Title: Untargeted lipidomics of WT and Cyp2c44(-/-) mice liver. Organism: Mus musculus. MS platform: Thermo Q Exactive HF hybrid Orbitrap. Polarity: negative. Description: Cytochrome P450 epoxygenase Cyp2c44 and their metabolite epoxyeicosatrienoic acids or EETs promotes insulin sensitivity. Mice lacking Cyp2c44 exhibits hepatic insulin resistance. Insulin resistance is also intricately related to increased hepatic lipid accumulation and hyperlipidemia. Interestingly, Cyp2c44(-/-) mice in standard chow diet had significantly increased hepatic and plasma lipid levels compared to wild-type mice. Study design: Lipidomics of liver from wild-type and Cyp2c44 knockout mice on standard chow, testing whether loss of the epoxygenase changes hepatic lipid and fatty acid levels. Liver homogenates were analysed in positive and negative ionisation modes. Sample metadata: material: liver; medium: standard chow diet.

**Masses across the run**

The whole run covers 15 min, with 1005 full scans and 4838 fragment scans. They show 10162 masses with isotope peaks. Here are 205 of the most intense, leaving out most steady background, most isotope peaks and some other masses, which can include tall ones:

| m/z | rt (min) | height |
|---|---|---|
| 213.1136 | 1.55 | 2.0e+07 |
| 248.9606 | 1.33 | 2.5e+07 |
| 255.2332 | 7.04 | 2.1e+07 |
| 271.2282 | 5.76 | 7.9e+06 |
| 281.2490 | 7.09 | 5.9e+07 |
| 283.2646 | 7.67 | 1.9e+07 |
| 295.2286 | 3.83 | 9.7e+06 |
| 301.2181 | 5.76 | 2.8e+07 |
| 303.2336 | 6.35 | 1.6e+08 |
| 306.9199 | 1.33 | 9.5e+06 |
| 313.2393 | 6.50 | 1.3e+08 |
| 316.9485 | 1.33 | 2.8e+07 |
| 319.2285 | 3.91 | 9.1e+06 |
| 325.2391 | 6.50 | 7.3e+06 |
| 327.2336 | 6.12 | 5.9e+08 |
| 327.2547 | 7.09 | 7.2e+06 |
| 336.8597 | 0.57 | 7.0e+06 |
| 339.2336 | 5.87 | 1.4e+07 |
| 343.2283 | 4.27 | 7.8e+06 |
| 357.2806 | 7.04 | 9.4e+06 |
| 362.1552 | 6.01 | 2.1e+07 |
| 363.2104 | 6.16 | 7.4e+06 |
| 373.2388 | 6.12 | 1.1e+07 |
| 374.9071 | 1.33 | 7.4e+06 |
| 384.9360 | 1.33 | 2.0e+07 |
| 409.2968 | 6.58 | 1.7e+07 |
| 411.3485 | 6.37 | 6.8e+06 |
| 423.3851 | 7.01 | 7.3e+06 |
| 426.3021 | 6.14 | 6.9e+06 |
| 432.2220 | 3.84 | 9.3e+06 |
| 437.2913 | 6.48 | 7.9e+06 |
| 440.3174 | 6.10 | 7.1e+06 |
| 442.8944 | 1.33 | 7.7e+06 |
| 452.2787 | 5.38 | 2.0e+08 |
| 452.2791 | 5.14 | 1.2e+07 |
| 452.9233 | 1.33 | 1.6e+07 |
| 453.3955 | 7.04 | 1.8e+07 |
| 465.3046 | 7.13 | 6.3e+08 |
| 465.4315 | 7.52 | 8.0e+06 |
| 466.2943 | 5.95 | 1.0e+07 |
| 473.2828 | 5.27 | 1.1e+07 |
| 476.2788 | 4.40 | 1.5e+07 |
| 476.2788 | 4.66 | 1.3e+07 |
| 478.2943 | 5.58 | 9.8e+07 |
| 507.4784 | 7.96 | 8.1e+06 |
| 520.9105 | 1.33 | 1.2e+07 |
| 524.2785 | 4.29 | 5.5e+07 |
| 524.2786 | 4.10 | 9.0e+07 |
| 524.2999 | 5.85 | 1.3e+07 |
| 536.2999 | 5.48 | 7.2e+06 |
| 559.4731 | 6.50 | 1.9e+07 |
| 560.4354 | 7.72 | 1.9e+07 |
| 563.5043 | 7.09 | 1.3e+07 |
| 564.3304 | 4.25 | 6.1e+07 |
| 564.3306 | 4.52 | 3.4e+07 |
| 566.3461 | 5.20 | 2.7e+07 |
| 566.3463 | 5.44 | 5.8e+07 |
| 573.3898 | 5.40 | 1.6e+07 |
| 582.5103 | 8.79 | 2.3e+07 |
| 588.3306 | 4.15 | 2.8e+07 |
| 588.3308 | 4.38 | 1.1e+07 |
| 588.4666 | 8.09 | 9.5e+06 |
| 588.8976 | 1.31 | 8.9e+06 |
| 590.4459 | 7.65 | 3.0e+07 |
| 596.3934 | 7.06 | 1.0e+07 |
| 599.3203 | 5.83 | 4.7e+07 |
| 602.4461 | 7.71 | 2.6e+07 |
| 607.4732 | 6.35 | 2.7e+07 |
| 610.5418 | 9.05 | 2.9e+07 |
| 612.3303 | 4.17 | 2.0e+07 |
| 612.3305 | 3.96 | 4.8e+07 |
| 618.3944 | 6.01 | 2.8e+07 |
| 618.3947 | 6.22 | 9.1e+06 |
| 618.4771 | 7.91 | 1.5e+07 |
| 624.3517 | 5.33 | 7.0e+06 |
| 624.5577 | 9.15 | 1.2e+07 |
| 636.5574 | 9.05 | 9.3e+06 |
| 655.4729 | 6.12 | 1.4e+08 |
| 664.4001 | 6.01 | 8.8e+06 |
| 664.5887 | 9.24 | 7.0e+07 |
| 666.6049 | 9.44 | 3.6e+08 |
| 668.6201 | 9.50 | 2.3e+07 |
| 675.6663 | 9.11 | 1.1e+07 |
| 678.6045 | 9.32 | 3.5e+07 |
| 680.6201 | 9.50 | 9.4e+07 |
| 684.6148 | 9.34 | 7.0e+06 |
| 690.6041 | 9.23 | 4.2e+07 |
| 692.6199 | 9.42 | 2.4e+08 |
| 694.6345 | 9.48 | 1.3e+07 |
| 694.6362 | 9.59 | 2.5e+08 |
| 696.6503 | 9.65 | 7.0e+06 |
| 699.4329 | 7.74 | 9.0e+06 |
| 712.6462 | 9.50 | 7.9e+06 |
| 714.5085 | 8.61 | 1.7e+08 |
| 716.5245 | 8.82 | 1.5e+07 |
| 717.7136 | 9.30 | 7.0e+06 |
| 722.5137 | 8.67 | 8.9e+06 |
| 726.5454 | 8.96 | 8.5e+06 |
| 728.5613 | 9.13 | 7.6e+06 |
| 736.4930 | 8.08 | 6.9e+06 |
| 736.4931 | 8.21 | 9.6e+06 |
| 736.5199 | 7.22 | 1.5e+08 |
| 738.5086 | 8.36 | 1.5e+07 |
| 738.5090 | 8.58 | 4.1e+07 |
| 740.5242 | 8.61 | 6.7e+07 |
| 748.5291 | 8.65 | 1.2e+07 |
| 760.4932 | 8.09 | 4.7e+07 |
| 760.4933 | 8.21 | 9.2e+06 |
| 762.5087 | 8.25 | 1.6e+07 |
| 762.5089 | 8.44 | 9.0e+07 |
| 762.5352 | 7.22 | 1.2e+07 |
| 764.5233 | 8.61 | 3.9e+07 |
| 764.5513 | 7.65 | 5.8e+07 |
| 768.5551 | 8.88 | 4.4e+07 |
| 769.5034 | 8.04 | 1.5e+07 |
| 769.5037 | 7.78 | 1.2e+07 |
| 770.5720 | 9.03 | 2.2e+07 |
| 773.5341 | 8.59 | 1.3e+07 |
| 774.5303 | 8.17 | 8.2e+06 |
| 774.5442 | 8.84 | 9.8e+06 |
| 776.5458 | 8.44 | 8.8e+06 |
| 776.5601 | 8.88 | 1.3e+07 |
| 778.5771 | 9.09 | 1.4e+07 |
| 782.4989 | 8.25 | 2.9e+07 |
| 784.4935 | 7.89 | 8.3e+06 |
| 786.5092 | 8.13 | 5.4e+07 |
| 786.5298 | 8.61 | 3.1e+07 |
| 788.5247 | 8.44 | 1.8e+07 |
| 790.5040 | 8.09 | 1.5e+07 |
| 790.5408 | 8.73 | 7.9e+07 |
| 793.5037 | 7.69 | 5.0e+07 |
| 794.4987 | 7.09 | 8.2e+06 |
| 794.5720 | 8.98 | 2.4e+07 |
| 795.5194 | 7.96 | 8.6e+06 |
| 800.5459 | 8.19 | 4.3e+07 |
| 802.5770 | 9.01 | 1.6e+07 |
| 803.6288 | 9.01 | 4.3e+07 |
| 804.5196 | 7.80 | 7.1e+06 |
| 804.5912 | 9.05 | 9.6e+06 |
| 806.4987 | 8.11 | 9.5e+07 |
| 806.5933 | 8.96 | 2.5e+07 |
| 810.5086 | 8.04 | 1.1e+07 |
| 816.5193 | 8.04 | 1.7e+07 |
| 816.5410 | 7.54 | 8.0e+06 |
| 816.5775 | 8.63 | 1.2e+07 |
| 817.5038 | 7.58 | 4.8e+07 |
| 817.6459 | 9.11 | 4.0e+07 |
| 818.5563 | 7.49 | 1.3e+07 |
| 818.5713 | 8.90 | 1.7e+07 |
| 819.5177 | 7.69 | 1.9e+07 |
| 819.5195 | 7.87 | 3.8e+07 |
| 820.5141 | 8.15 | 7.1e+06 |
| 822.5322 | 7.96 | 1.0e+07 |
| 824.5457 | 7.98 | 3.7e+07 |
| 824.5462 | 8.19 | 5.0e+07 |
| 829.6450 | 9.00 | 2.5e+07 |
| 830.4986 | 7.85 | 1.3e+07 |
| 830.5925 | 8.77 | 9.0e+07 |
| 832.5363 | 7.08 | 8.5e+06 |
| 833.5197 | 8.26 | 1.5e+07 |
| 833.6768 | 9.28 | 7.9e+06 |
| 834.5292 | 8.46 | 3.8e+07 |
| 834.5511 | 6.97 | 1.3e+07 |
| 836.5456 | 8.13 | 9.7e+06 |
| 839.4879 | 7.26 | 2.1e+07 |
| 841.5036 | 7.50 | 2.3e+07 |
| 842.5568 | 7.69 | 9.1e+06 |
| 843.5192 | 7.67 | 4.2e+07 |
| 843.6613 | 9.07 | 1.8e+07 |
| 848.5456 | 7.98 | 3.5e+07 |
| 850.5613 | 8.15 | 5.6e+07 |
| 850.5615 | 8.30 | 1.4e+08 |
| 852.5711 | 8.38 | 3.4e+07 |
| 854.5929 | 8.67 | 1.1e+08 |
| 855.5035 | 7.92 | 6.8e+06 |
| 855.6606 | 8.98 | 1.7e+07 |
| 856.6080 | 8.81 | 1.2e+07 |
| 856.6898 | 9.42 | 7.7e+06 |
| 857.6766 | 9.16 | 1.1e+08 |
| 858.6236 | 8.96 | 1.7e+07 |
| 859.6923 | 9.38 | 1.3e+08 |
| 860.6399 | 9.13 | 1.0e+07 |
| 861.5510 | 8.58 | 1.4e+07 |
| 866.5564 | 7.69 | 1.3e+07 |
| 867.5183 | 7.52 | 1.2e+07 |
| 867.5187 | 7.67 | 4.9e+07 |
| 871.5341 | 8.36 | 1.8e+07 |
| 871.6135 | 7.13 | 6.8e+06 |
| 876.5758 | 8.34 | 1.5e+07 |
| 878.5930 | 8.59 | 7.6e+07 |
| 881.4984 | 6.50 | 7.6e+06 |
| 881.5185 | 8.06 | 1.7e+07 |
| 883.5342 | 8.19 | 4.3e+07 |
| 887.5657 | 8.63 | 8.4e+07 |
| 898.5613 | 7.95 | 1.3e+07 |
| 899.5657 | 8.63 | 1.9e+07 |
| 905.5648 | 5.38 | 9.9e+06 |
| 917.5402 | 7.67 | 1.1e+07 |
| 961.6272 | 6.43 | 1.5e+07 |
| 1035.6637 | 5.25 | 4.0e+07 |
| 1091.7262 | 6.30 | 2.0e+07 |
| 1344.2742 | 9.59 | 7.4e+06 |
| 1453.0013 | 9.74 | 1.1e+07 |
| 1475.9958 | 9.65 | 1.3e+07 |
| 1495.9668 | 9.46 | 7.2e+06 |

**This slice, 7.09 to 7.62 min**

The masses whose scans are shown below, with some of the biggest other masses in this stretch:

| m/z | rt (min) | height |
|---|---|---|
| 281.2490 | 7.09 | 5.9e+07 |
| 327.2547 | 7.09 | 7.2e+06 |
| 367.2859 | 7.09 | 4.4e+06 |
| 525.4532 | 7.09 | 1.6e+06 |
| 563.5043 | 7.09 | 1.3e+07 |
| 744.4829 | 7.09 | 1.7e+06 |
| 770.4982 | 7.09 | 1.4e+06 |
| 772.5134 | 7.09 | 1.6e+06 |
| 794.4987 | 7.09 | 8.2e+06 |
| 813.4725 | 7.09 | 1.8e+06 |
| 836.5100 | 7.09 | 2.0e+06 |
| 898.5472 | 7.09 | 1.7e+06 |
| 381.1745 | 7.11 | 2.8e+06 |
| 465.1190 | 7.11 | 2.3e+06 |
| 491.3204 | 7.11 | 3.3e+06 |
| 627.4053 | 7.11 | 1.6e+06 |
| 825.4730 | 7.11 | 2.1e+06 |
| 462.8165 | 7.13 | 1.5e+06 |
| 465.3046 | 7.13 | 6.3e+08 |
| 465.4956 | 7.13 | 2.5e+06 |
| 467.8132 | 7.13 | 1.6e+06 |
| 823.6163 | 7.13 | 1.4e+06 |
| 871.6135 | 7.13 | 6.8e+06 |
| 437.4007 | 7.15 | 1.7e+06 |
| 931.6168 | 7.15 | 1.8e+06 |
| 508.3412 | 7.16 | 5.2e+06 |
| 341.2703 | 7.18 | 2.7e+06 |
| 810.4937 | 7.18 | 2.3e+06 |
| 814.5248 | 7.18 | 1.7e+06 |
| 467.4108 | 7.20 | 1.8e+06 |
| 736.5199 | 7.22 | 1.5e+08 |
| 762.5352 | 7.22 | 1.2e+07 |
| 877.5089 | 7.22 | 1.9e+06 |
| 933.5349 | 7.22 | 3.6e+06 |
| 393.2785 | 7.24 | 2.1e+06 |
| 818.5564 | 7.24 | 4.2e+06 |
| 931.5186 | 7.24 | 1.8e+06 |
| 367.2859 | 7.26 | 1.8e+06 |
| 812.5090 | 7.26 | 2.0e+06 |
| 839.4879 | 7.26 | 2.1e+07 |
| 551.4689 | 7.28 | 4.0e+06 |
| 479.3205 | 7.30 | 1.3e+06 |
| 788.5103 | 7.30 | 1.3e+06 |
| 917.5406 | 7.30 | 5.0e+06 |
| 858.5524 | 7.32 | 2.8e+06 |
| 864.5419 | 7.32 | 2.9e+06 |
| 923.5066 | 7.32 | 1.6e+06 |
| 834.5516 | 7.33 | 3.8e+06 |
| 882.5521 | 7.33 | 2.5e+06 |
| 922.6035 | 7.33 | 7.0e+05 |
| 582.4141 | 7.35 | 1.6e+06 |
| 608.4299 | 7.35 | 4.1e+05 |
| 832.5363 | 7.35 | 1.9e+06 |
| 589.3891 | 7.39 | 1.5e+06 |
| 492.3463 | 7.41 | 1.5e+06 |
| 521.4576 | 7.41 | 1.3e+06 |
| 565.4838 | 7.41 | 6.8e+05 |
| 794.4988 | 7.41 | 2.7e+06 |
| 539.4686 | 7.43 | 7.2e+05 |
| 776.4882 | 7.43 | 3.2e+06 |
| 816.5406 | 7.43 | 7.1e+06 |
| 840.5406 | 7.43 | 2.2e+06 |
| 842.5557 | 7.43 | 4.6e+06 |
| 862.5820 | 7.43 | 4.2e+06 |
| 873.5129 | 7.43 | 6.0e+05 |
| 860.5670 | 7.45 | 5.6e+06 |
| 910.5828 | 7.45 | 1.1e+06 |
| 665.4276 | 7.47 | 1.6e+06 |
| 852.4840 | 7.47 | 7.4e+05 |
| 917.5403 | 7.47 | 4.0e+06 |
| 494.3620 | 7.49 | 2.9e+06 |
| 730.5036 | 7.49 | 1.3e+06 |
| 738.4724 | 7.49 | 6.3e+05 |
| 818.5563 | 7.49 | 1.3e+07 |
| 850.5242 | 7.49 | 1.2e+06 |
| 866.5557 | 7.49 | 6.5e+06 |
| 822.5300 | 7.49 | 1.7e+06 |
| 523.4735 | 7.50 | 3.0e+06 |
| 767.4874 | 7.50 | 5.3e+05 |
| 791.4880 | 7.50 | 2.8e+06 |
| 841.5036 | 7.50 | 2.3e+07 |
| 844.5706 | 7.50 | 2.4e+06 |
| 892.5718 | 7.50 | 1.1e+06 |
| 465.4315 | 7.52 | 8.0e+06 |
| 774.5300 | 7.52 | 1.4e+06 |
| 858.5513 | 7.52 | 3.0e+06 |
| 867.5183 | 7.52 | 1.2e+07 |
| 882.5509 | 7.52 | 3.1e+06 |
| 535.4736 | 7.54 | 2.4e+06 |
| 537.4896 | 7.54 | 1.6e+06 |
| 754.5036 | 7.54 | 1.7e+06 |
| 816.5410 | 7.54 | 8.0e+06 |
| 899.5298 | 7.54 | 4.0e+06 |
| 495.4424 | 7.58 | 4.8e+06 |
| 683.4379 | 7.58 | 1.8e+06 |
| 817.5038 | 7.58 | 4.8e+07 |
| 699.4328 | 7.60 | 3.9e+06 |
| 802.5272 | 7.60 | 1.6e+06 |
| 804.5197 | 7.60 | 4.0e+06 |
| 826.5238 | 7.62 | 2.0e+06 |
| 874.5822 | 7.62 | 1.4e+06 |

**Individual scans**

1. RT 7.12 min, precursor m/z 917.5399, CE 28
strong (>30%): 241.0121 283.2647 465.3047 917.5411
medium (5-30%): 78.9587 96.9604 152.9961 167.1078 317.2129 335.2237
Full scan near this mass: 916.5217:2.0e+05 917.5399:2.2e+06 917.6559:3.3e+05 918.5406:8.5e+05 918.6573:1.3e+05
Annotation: The ion is C47H82O15P-. (p = 0.97). Class: Glycerophospholipids.
Peaks: 78.9587: O3P-; 152.9961: C3H6O5P-; 167.1078: C10H15O2-; 241.0121: C6H10O8P-; 283.2647: C18H35O2-; 317.2129: C20H29O3-; 335.2237: C20H31O4-; 917.5411: C47H82O15P- precursor

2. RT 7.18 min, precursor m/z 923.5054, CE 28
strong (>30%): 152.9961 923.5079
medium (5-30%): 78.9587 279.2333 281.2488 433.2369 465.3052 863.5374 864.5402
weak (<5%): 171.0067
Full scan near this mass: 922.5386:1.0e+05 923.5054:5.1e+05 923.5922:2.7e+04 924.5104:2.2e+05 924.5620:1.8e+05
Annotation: The ion is C45H81O15P2-. (p = 1.00). Class: Glycerophospholipids.
Peaks: 78.9587: O3P-; 152.9961: C3H6O5P-; 171.0067: C3H8O6P-; 279.2333: C18H31O2-; 281.2488: C18H33O2-; 433.2369: C21H38O7P-; 923.5079: C45H81O15P2- precursor

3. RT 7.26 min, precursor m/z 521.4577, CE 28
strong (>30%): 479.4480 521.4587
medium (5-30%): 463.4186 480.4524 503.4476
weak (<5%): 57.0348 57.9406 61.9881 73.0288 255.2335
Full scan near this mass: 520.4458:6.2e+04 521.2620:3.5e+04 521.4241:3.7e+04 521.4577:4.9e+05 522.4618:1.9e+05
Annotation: The ion is C33H61O4-. (p = 0.98).
Peaks: 57.0348: C3H5O-; 73.0288: C3H5O2-; 255.2335: C16H31O2-; 479.4480: C31H59O3- (C2H2O lost); 503.4476: C33H59O3- (H2O lost); 521.4587: C33H61O4- precursor

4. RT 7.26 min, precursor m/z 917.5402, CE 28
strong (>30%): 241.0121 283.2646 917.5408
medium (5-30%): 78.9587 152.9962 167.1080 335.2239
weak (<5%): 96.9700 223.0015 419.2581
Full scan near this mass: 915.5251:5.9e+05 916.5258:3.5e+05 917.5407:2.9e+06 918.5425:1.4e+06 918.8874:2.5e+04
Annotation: C47H82O15P-; most likely C47H83O15P as [M-H]-. No structure assigned. (p = 0.96).
Peaks: 78.9587: O3P-; 96.9700: H2O4P-; 152.9962: C3H6O5P-; 167.1080: C10H15O2-; 223.0015: C6H8O7P-; 241.0121: C6H10O8P-; 283.2646: C18H35O2-; 335.2239: C20H31O4-; 419.2581: C21H40O6P-; 917.5408: C47H82O15P- precursor

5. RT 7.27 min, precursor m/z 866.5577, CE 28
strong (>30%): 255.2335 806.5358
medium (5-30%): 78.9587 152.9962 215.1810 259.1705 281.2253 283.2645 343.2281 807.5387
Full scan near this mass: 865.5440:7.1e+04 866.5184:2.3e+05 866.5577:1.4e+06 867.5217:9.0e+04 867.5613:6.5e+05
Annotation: [M+HCOO]- of PC 38:6;O, C46H80NO9P. (p = 0.91).
Peaks: 78.9587: O3P-; 152.9962: C3H6O5P-; 215.1810: C16H23-; 255.2335: C16H31O2-; 259.1705: C17H23O2-; 281.2253: C14H34O3P-; 283.2645: C18H35O2-; 343.2281: C22H31O3-; 806.5358: C45H77NO9P- (C2H4O2 lost)

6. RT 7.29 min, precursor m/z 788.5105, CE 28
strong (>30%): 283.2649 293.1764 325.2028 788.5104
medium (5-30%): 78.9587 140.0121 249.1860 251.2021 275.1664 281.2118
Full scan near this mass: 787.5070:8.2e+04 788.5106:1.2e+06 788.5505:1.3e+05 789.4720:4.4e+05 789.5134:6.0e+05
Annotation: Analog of PE 34:3;O3; mass difference +28.0313, +C2H4. Ion C41H75NO11P-, neutral C41H76NO11P. Likely change: C2H4 more (chain two carbons longer, or two methyls). The link is tentative.
Peaks: 249.1860: C16H25O2-; 275.1664: C17H23O3-; 283.2649: C18H35O2-; 293.1764: C17H25O4-; 325.2028: C18H29O5-; 788.5104: C41H75NO11P- precursor

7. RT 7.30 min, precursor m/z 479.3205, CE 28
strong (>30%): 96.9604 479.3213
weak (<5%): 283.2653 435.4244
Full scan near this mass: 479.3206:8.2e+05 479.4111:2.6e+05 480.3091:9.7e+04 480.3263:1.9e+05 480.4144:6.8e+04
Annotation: C28H47O4S-; most likely C28H48O4S as [M-H]-. No structure assigned. (p = 0.98).
Peaks: 96.9604: HO4S-; 283.2653: C18H35O2-; 479.3213: C28H47O4S- precursor

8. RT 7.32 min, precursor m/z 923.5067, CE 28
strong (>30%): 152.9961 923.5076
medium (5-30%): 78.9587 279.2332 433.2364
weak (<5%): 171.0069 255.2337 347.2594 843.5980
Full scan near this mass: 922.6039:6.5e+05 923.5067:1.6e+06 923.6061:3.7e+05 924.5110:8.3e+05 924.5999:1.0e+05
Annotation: Tentative: *OCC(O)COP(=O)(O)OCC(O)COP(=O)(O)OCC(O)CO* with * = 2 chains, 36:4 in total (C45H82O15P2, [M-H]-).
Peaks: 78.9587: O3P-; 152.9961: C3H6O5P-; 171.0069: C3H8O6P-; 279.2332: C18H31O2-; 433.2364: C21H38O7P-; 923.5076: C45H81O15P2- precursor

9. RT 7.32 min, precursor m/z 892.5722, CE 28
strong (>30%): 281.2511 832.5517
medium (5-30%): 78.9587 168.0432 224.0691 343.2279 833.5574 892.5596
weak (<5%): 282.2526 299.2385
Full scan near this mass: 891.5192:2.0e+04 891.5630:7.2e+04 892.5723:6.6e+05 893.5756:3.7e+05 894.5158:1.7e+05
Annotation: [M+HCOO]- of PC 40:7;O, C48H82NO9P. (p = 0.96).
Peaks: 78.9587: O3P-; 168.0432: C4H11NO4P-; 224.0691: C7H15NO5P-; 299.2385: C21H31O-; 343.2279: C22H31O3-; 832.5517: C47H79NO9P- (C2H4O2 lost)

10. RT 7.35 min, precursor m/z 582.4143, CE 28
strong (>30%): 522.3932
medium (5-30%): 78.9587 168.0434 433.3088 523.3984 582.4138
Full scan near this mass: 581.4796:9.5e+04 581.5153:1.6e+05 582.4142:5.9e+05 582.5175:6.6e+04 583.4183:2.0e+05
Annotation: The ion is C29H61NO8P-. (p = 0.99).
Peaks: 78.9587: O3P-; 168.0434: C4H11NO4P-; 433.3088: C23H46O5P-; 522.3932: C27H57NO6P- (C2H4O2 lost); 582.4138: C29H61NO8P- precursor

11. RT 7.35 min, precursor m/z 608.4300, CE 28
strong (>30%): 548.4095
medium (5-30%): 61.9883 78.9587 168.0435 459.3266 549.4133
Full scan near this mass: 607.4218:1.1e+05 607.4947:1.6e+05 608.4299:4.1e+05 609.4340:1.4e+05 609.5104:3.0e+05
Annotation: A weak lead: LPC O-22:1, C30H62NO6P, [M+HCOO]-. (p = 0.64).
Peaks: 78.9587: O3P-; 168.0435: C4H11NO4P-; 459.3266: C25H48O5P-; 548.4095: C29H59NO6P- (C2H4O2 lost)

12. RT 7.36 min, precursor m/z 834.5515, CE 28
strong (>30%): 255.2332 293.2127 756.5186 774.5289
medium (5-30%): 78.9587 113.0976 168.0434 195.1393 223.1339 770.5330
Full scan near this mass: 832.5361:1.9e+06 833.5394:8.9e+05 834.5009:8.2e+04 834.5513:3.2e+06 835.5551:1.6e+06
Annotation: Tentative: PC 34:2;O2 (C42H80NO10P, [M+HCOO]-).
Peaks: 168.0434: C4H11NO4P-; 195.1393: C12H19O2-; 223.1339: C13H19O3-; 255.2332: C16H31O2-; 293.2127: C18H29O3-

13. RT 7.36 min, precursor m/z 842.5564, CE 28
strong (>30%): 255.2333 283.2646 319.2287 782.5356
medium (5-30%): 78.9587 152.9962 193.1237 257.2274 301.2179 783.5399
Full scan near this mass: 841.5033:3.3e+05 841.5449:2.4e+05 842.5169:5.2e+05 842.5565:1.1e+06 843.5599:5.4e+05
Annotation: The ion is C45H81NO11P-. (p = 0.99).
Peaks: 78.9587: O3P-; 152.9962: C3H6O5P-; 193.1237: C12H17O2-; 255.2333: C16H31O2-; 257.2274: C19H29-; 283.2646: C18H35O2-; 301.2179: C20H29O2-; 319.2287: C20H31O3-; 782.5356: C43H77NO9P- (C2H4O2 lost)

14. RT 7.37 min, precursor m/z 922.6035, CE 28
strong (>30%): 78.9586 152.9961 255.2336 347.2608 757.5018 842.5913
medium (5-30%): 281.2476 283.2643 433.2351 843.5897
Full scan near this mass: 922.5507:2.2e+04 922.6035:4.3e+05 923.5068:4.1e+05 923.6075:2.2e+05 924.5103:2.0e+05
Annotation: Best ion formula, uncertain: C47H89NO14P-. (p = 0.51).
Peaks: 78.9586: O3P-; 152.9961: C3H6O5P-; 255.2336: C16H31O2-; 283.2643: C18H35O2-; 347.2608: C22H35O3-; 433.2351: C21H38O7P-; 757.5018: C41H74O10P-; 842.5913: C46H85NO10P- (CH4O4 lost)

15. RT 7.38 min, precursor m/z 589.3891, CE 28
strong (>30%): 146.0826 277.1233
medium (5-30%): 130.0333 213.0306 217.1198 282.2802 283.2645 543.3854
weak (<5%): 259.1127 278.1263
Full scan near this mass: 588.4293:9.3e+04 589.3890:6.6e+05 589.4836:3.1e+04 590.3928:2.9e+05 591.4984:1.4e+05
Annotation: The ion is C30H57N2O7S-. (p = 0.98). Class: Fatty Acyls.
Peaks: 130.0333: C5H8NOS-; 146.0826: C6H12NO3-; 217.1198: C9H17N2O4-; 282.2802: C18H36NO-; 283.2645: C18H35O2-; 543.3854: C29H55N2O5S- (CH2O2 lost)

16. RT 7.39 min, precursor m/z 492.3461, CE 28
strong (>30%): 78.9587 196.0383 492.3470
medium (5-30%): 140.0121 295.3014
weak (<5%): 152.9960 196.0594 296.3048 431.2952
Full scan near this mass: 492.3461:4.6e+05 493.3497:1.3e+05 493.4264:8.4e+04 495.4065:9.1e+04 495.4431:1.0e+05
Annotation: The ion is C25H51NO6P-. (p = 1.00).
Peaks: 78.9587: O3P-; 140.0121: C2H7NO4P-; 152.9960: C3H6O5P-; 196.0383: C5H11NO5P-; 295.3014: C20H39O-; 431.2952: C23H44O5P- (C2H7NO lost); 492.3470: C25H51NO6P- precursor

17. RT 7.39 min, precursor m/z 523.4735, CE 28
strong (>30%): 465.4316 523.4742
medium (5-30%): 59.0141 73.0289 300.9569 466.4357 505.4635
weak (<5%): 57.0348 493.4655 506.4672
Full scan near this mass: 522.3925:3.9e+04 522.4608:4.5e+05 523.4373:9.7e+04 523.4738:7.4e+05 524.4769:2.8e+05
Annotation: The ion is C33H63O4-. (p = 0.94).
Peaks: 57.0348: C3H5O-; 59.0141: C2H3O2-; 73.0289: C3H5O2-; 465.4316: C30H57O3- (C3H6O lost); 505.4635: C33H61O3- (H2O lost); 523.4742: C33H63O4- precursor

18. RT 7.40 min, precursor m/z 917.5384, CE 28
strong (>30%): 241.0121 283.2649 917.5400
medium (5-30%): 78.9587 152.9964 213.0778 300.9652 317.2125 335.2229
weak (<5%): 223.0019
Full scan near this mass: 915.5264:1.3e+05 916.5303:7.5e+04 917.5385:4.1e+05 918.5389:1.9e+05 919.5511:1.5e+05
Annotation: C47H82O15P-; most likely C47H83O15P as [M-H]-. No structure assigned. (p = 0.95).
Peaks: 78.9587: O3P-; 152.9964: C3H6O5P-; 213.0778: C10H13O5-; 223.0019: C6H8O7P-; 241.0121: C6H10O8P-; 283.2649: C18H35O2-; 317.2125: C20H29O3-; 335.2229: C20H31O4-; 917.5400: C47H82O15P- precursor

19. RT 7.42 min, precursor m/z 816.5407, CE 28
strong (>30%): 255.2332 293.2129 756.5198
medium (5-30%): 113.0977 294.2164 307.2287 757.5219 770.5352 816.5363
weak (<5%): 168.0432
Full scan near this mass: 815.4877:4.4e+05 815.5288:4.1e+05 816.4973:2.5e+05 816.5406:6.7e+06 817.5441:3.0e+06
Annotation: The ion is C43H79NO11P-. (p = 0.99). Class: Glycerophospholipids.
Peaks: 113.0977: C7H13O-; 168.0432: C4H11NO4P-; 255.2332: C16H31O2-; 293.2129: C18H29O3-; 307.2287: C19H31O3-; 756.5198: C41H75NO9P- (C2H4O2 lost); 770.5352: C42H77NO9P- (CH2O2 lost); 816.5363: C43H79NO11P- precursor

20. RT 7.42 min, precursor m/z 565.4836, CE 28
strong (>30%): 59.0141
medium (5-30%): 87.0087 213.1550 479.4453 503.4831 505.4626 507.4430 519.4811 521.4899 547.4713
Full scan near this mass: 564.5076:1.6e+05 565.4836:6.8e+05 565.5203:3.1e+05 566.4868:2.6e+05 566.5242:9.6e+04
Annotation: The ion is C35H65O5-. (p = 0.99).
Peaks: 59.0141: C2H3O2-; 87.0087: C3H3O3-; 503.4831: C34H63O2- (CH2O3 lost); 505.4626: C33H61O3- (C2H4O2 lost); 507.4430: C32H59O4- (C3H6O lost); 519.4811: C34H63O3- (CH2O2 lost)

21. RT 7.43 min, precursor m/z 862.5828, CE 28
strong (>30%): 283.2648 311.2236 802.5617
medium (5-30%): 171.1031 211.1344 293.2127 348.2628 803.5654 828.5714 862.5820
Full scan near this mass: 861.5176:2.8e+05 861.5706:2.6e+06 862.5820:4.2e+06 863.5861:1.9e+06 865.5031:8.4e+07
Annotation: Likely the lipid PC 36:2;O2 (C44H84NO10P, [M+HCOO]-). (p = 0.81).
Peaks: 171.1031: C9H15O3-; 211.1344: C12H19O3-; 283.2648: C18H35O2-; 293.2127: C18H29O3-; 311.2236: C18H31O4-; 802.5617: C43H81NO10P- (C2H4O2 lost); 862.5820: C45H85NO12P- precursor

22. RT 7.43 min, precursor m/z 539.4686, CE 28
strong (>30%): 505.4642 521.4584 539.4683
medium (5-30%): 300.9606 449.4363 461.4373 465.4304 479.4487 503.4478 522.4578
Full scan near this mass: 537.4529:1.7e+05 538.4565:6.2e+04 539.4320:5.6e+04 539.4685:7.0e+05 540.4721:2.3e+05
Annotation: The ion is C33H63O5-. (p = 0.98).
Peaks: 449.4363: C30H57O2- (C3H6O3 lost); 461.4373: C31H57O2- (C2H6O3 lost); 465.4304: C30H57O3- (C3H6O2 lost); 479.4487: C31H59O3- (C2H4O2 lost); 503.4478: C33H59O3- (2 H2O lost); 521.4584: C33H61O4- (H2O lost); 539.4683: C33H63O5- precursor

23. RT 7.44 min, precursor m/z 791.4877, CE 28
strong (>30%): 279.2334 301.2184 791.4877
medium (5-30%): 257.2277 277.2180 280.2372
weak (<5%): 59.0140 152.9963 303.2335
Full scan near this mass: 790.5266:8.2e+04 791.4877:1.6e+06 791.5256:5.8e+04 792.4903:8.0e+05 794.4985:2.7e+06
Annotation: The fragments point to phosphatidylglycerol (or its isomer BMP): PG 18:2_20:5, C44H73O10P, [M-H]-.
Peaks: 152.9963: C3H6O5P-; 257.2277: C19H29-; 277.2180: C18H29O2-; 279.2334: C18H31O2-; 301.2184: C20H29O2-; 303.2335: C20H31O2-; 791.4877: C44H72O10P- precursor

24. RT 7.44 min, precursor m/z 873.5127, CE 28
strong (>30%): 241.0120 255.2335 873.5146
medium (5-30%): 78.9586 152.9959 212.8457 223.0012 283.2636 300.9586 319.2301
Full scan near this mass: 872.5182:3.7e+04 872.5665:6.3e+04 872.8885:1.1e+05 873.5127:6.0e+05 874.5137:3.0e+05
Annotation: Likely the lipid PI 36:4;O (C45H79O14P, [M-H]-). (p = 0.75).
Peaks: 78.9586: O3P-; 152.9959: C3H6O5P-; 223.0012: C6H8O7P-; 241.0120: C6H10O8P-; 255.2335: C16H31O2-; 283.2636: C18H35O2-; 873.5146: C45H78O14P- precursor

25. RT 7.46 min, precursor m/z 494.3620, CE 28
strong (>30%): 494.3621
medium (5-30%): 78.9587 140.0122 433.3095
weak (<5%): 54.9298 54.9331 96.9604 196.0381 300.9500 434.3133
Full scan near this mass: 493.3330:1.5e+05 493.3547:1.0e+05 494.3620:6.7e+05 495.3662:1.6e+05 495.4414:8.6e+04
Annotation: C25H53NO6P-; most likely C25H54NO6P as [M-H]-. No structure assigned. (p = 0.97).
Peaks: 78.9587: O3P-; 140.0122: C2H7NO4P-; 433.3095: C23H46O5P- (C2H7NO lost); 494.3621: C25H53NO6P- precursor

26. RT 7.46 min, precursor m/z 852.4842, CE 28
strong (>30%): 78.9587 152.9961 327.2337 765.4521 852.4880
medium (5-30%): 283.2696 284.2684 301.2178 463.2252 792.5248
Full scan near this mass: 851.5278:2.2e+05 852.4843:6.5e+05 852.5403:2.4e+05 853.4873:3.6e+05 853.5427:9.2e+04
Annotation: [M-H]- of PS 20:5_22:6, C48H72NO10P (rule-based lipid annotation).
Peaks: 78.9587: O3P-; 152.9961: C3H6O5P-; 301.2178: C20H29O2-; 327.2337: C22H31O2-; 463.2252: C25H36O6P-; 765.4521: C45H66O8P- (C3H5NO2 lost); 852.4880: C48H71NO10P- precursor

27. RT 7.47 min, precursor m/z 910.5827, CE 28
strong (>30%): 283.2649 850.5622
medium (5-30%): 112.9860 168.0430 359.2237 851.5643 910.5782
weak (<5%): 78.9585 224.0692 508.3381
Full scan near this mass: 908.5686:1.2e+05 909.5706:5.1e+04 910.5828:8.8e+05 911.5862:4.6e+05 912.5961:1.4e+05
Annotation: Likely the lipid PC 40:6;O2 (C48H84NO10P, [M+HCOO]-). (p = 0.84).
Peaks: 78.9585: O3P-; 168.0430: C4H11NO4P-; 283.2649: C18H35O2-; 359.2237: C22H31O4-; 850.5622: C47H81NO10P- (C2H4O2 lost); 910.5782: C49H85NO12P- precursor

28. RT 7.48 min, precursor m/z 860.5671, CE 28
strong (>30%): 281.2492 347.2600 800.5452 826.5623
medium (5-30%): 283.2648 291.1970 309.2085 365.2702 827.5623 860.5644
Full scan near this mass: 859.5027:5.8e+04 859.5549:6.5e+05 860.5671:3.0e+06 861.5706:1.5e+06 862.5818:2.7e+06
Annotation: Precursor loses C2H4O2 to 800.5452.

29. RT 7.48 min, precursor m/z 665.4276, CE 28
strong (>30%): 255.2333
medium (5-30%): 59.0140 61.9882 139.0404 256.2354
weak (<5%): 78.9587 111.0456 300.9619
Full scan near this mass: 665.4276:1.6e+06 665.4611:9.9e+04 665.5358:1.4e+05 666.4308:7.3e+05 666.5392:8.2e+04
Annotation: C37H61O10-; most likely C36H60O8 as [M+HCOO]-. No structure assigned. (p = 0.74).
Peaks: 59.0140: C2H3O2-; 111.0456: C6H7O2-; 139.0404: C7H7O3-; 255.2333: C16H31O2-

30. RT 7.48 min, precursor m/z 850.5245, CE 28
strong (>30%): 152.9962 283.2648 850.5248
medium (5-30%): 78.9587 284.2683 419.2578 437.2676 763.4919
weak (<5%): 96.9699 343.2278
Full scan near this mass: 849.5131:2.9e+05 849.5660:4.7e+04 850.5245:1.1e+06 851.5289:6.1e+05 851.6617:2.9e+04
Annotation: The ion is C46H77NO11P-. (p = 0.96).
Peaks: 78.9587: O3P-; 96.9699: H2O4P-; 152.9962: C3H6O5P-; 283.2648: C18H35O2-; 419.2578: C21H40O6P-; 437.2676: C21H42O7P-; 763.4919: C43H72O9P- (C3H5NO2 lost); 850.5248: C46H77NO11P- precursor

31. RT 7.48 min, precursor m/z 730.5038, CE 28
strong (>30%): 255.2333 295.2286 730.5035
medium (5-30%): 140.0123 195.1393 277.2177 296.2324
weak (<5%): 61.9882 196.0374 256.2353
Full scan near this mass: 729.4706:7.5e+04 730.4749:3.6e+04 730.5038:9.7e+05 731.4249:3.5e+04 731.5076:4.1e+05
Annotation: [M-H]- of PE 34:2;O, C39H74NO9P. (p = 0.99).
Peaks: 140.0123: C2H7NO4P-; 195.1393: C12H19O2-; 196.0374: C5H11NO5P-; 255.2333: C16H31O2-; 277.2177: C18H29O2-; 295.2286: C18H31O3-; 730.5035: C39H73NO9P- precursor

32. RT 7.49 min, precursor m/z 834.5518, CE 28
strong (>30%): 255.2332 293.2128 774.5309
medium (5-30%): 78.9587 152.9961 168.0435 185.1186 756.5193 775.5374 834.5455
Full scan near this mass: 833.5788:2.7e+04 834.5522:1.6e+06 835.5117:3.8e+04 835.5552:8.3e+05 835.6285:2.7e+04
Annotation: [M+HCOO]- of PC 34:2;O2, C42H80NO10P. (p = 0.92).
Peaks: 78.9587: O3P-; 152.9961: C3H6O5P-; 168.0435: C4H11NO4P-; 185.1186: C10H17O3-; 255.2332: C16H31O2-; 293.2128: C18H29O3-; 756.5193: C41H75NO9P- (C2H6O3 lost); 774.5309: C41H77NO10P- (C2H4O2 lost); 834.5455: C43H81NO12P- precursor

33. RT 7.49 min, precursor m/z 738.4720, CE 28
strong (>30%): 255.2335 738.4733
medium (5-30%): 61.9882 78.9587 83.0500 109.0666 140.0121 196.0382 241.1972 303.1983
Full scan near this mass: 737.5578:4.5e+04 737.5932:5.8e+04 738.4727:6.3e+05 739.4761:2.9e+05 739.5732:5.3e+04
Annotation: Level 4: C40H69NO9P-.
Peaks: 78.9587: O3P-; 83.0500: C5H7O-; 109.0666: C7H9O-; 140.0121: C2H7NO4P-; 196.0382: C5H11NO5P-; 241.1972: C18H25-; 255.2335: C16H31O2-; 303.1983: C19H27O3-; 738.4733: C40H69NO9P- precursor

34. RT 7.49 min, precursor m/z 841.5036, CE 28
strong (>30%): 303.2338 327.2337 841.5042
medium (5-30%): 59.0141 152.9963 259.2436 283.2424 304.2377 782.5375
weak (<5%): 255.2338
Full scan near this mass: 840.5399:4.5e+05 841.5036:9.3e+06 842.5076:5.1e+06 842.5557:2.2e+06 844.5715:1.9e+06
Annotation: The fragments point to phosphatidylglycerol (or its isomer BMP): PG 20:4_22:6, C48H75O10P, [M-H]-.
Peaks: 59.0141: C2H3O2-; 152.9963: C3H6O5P-; 255.2338: C16H31O2-; 259.2436: C19H31-; 283.2424: C21H31-; 303.2338: C20H31O2-; 327.2337: C22H31O2-; 841.5042: C48H74O10P- precursor

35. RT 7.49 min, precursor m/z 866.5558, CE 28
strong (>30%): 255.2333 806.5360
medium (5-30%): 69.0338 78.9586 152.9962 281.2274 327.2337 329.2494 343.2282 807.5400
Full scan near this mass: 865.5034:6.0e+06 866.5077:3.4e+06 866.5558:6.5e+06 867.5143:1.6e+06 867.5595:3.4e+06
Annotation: Best ion formula, uncertain: C45H82NNaO11P-. Another ion of the same compound would help confirm this. (p = 0.80).
Peaks: 69.0338: C4H5O-; 78.9586: O3P-; 255.2333: C16H31O2-; 281.2274: C21H29-; 327.2337: C22H31O2-; 329.2494: C22H33O2-; 343.2282: C22H31O3-

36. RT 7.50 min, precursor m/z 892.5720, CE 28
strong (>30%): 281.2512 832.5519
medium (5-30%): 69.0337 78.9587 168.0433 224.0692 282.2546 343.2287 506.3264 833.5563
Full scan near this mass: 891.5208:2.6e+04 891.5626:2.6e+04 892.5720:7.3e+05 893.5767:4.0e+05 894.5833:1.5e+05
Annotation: [M+HCOO]- of PC 40:7;O, C48H82NO9P. (p = 0.96).
Peaks: 78.9587: O3P-; 168.0433: C4H11NO4P-; 224.0692: C7H15NO5P-; 343.2287: C22H31O3-; 832.5519: C47H79NO9P- (C2H4O2 lost)

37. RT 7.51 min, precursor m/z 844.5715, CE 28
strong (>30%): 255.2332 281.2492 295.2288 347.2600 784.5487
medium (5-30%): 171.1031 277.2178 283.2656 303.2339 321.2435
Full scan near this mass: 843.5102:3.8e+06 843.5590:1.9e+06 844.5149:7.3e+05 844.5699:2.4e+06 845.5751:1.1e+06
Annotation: Likely the lipid PC 36:3;O (C44H82NO9P, [M+HCOO]-). (p = 0.84).
Peaks: 171.1031: C9H15O3-; 255.2332: C16H31O2-; 277.2178: C18H29O2-; 281.2492: C18H33O2-; 283.2656: C18H35O2-; 295.2288: C18H31O3-; 303.2339: C20H31O2-; 321.2435: C20H33O3-; 347.2600: C22H35O3-; 784.5487: C43H79NO9P- (C2H4O2 lost)

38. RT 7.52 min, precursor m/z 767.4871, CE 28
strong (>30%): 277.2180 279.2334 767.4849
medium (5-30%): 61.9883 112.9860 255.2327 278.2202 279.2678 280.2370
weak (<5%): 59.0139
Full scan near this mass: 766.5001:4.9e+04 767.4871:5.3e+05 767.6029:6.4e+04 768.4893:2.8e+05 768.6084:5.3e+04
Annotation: [M-H]- of PG 18:2_18:3, C42H73O10P (rule-based lipid annotation).
Peaks: 59.0139: C2H3O2-; 255.2327: C16H31O2-; 277.2180: C18H29O2-; 279.2334: C18H31O2-; 767.4849: C42H72O10P- precursor

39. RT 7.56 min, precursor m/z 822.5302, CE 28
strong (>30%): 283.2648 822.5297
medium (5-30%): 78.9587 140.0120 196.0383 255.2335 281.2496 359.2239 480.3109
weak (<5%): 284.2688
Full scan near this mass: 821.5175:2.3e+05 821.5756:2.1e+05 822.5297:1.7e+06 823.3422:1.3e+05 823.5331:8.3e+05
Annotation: Likely the lipid PE 40:6;O2 (C45H78NO10P, [M-H]-). (p = 0.81).
Peaks: 78.9587: O3P-; 140.0120: C2H7NO4P-; 196.0383: C5H11NO5P-; 255.2335: C16H31O2-; 281.2496: C18H33O2-; 283.2648: C18H35O2-; 359.2239: C22H31O4-; 822.5297: C45H77NO10P- precursor

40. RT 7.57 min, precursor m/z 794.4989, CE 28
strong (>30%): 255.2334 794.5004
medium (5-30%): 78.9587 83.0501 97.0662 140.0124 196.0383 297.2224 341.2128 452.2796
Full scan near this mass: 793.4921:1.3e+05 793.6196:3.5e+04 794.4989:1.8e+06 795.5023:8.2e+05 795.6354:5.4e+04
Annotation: C43H73NO10P-; most likely C43H74NO10P as [M-H]-. No structure assigned. (p = 0.95). Class: Glycerophospholipids.
Peaks: 78.9587: O3P-; 83.0501: C5H7O-; 97.0662: C6H9O-; 140.0124: C2H7NO4P-; 196.0383: C5H11NO5P-; 255.2334: C16H31O2-; 297.2224: C21H29O-; 341.2128: C22H29O3-; 794.5004: C43H73NO10P- precursor

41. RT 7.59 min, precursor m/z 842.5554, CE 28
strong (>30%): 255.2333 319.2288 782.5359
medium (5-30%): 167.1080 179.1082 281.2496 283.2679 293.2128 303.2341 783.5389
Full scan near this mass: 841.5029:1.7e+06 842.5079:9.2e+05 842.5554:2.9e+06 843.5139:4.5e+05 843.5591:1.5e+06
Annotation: Best ion formula, uncertain: C45H81NO11P-. (p = 0.83).
Peaks: 167.1080: C10H15O2-; 179.1082: C11H15O2-; 255.2333: C16H31O2-; 281.2496: C18H33O2-; 293.2128: C18H29O3-; 303.2341: C20H31O2-; 319.2288: C20H31O3-; 782.5359: C43H77NO9P- (C2H4O2 lost)

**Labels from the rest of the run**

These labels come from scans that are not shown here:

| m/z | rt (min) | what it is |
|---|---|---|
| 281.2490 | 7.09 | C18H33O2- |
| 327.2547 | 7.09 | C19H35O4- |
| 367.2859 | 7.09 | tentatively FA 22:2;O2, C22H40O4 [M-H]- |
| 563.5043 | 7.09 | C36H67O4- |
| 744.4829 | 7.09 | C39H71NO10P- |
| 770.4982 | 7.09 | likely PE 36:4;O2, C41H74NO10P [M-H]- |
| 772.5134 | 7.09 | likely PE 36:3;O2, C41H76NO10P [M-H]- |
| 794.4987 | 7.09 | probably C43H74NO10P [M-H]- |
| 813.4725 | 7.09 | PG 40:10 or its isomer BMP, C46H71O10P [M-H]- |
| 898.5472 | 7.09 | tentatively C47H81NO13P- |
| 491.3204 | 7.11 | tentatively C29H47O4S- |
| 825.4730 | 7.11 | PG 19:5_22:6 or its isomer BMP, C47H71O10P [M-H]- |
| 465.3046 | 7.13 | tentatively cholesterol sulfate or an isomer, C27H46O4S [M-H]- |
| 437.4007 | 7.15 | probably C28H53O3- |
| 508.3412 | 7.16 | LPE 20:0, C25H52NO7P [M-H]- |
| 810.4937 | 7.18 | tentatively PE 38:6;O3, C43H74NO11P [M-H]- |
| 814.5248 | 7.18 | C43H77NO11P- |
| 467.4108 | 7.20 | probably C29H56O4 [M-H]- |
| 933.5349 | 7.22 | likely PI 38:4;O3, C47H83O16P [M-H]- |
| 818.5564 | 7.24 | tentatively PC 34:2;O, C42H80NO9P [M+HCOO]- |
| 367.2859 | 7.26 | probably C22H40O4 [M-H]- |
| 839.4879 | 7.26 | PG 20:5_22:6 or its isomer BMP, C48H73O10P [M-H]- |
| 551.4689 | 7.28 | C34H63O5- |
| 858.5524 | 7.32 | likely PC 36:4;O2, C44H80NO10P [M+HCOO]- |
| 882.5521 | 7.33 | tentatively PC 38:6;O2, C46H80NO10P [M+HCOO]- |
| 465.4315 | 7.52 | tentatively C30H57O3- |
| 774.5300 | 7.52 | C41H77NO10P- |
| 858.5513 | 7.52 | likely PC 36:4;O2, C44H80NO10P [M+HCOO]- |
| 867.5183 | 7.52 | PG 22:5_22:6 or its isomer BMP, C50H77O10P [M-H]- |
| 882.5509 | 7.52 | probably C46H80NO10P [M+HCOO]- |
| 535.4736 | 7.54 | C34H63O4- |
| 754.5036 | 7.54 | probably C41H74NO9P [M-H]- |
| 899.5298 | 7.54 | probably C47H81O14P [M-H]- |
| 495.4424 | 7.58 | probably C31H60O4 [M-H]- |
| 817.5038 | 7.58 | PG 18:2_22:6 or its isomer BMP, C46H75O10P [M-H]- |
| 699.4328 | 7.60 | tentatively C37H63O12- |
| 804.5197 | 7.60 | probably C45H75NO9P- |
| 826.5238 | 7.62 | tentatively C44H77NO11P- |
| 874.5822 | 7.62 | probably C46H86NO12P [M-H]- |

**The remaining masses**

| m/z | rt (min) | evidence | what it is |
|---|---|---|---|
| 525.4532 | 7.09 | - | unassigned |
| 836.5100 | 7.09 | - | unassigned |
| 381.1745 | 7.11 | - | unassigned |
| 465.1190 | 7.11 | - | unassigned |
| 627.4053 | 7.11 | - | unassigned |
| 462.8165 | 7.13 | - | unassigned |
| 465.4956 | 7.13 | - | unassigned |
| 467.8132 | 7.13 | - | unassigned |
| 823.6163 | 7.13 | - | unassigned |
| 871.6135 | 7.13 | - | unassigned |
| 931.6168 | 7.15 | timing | probably [2M-H]- of the molecule that gives 465.3046 (tentatively cholesterol sulfate or an isomer) |
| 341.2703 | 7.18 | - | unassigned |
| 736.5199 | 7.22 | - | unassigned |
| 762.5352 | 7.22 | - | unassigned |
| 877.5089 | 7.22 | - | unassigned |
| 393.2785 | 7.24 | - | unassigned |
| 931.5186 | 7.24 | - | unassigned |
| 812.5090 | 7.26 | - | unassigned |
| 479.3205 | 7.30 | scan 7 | probably C28H48O4S [M-H]- |
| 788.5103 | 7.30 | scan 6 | C41H75NO11P- |
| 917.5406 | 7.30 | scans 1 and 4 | probably C47H83O15P [M-H]- |
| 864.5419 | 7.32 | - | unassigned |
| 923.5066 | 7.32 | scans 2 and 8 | probably C45H82O15P2 [M-H]- |
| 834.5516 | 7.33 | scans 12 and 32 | PC 34:2;O2, C42H80NO10P [M+HCOO]- |
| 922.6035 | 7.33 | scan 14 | tentatively C47H89NO14P- |
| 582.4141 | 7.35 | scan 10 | C29H61NO8P- |
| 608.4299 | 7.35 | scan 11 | tentatively LPC O-22:1, C30H62NO6P [M+HCOO]- |
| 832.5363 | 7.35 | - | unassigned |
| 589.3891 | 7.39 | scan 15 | C30H57N2O7S- |
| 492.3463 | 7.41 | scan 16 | C25H51NO6P- |
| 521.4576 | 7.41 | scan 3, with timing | C33H61O4-, probably an in-source fragment of the molecule that gives 539.4686 (C33H63O5-) |
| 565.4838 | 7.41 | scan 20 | C35H65O5- |
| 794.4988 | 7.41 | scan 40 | probably C43H74NO10P [M-H]- |
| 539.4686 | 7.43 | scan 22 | C33H63O5- |
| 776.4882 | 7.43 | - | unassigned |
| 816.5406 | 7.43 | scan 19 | C43H79NO11P- |
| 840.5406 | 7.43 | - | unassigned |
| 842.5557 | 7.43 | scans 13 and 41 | C45H81NO11P- |
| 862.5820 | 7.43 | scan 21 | likely PC 36:2;O2, C44H84NO10P [M+HCOO]- |
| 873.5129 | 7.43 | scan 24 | likely PI 36:4;O, C45H79O14P [M-H]- |
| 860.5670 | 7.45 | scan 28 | unassigned |
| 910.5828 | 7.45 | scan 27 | likely PC 40:6;O2, C48H84NO10P [M+HCOO]- |
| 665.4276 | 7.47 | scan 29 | probably C36H60O8 [M+HCOO]- |
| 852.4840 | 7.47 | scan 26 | PS 20:5_22:6, C48H72NO10P [M-H]- |
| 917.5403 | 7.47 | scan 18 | probably C47H83O15P [M-H]- |
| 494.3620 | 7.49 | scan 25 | probably C25H54NO6P [M-H]- |
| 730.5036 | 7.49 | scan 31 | PE 34:2;O, C39H74NO9P [M-H]- |
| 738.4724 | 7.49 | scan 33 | C40H69NO9P- |
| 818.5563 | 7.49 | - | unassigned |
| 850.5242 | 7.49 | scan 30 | C46H77NO11P- |
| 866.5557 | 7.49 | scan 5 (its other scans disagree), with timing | PC 38:6;O, C46H80NO9P [M+HCOO]-, though it may just be [M-H+HCOONa]- of the molecule that gives 844.5706 (likely PC 36:3;O) |
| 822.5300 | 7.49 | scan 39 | likely PE 40:6;O2, C45H78NO10P [M-H]- |
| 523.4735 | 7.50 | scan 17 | C33H63O4- |
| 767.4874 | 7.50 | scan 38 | PG 18:2_18:3 or its isomer BMP, C42H73O10P [M-H]- |
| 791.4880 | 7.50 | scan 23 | PG 18:2_20:5 or its isomer BMP, C44H73O10P [M-H]- |
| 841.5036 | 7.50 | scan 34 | PG 20:4_22:6 or its isomer BMP, C48H75O10P [M-H]- |
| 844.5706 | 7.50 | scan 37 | likely PC 36:3;O, C44H82NO9P [M+HCOO]- |
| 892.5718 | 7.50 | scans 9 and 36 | PC 40:7;O, C48H82NO9P [M+HCOO]- |
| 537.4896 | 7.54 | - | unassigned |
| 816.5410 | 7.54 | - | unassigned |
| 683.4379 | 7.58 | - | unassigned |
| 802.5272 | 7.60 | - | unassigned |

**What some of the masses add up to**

- At 7.13 min, 2 masses probably come from one molecule, tentatively cholesterol sulfate or an isomer (C27H46O4S): 465.3046 [M-H]- and 931.6168 [2M-H]-.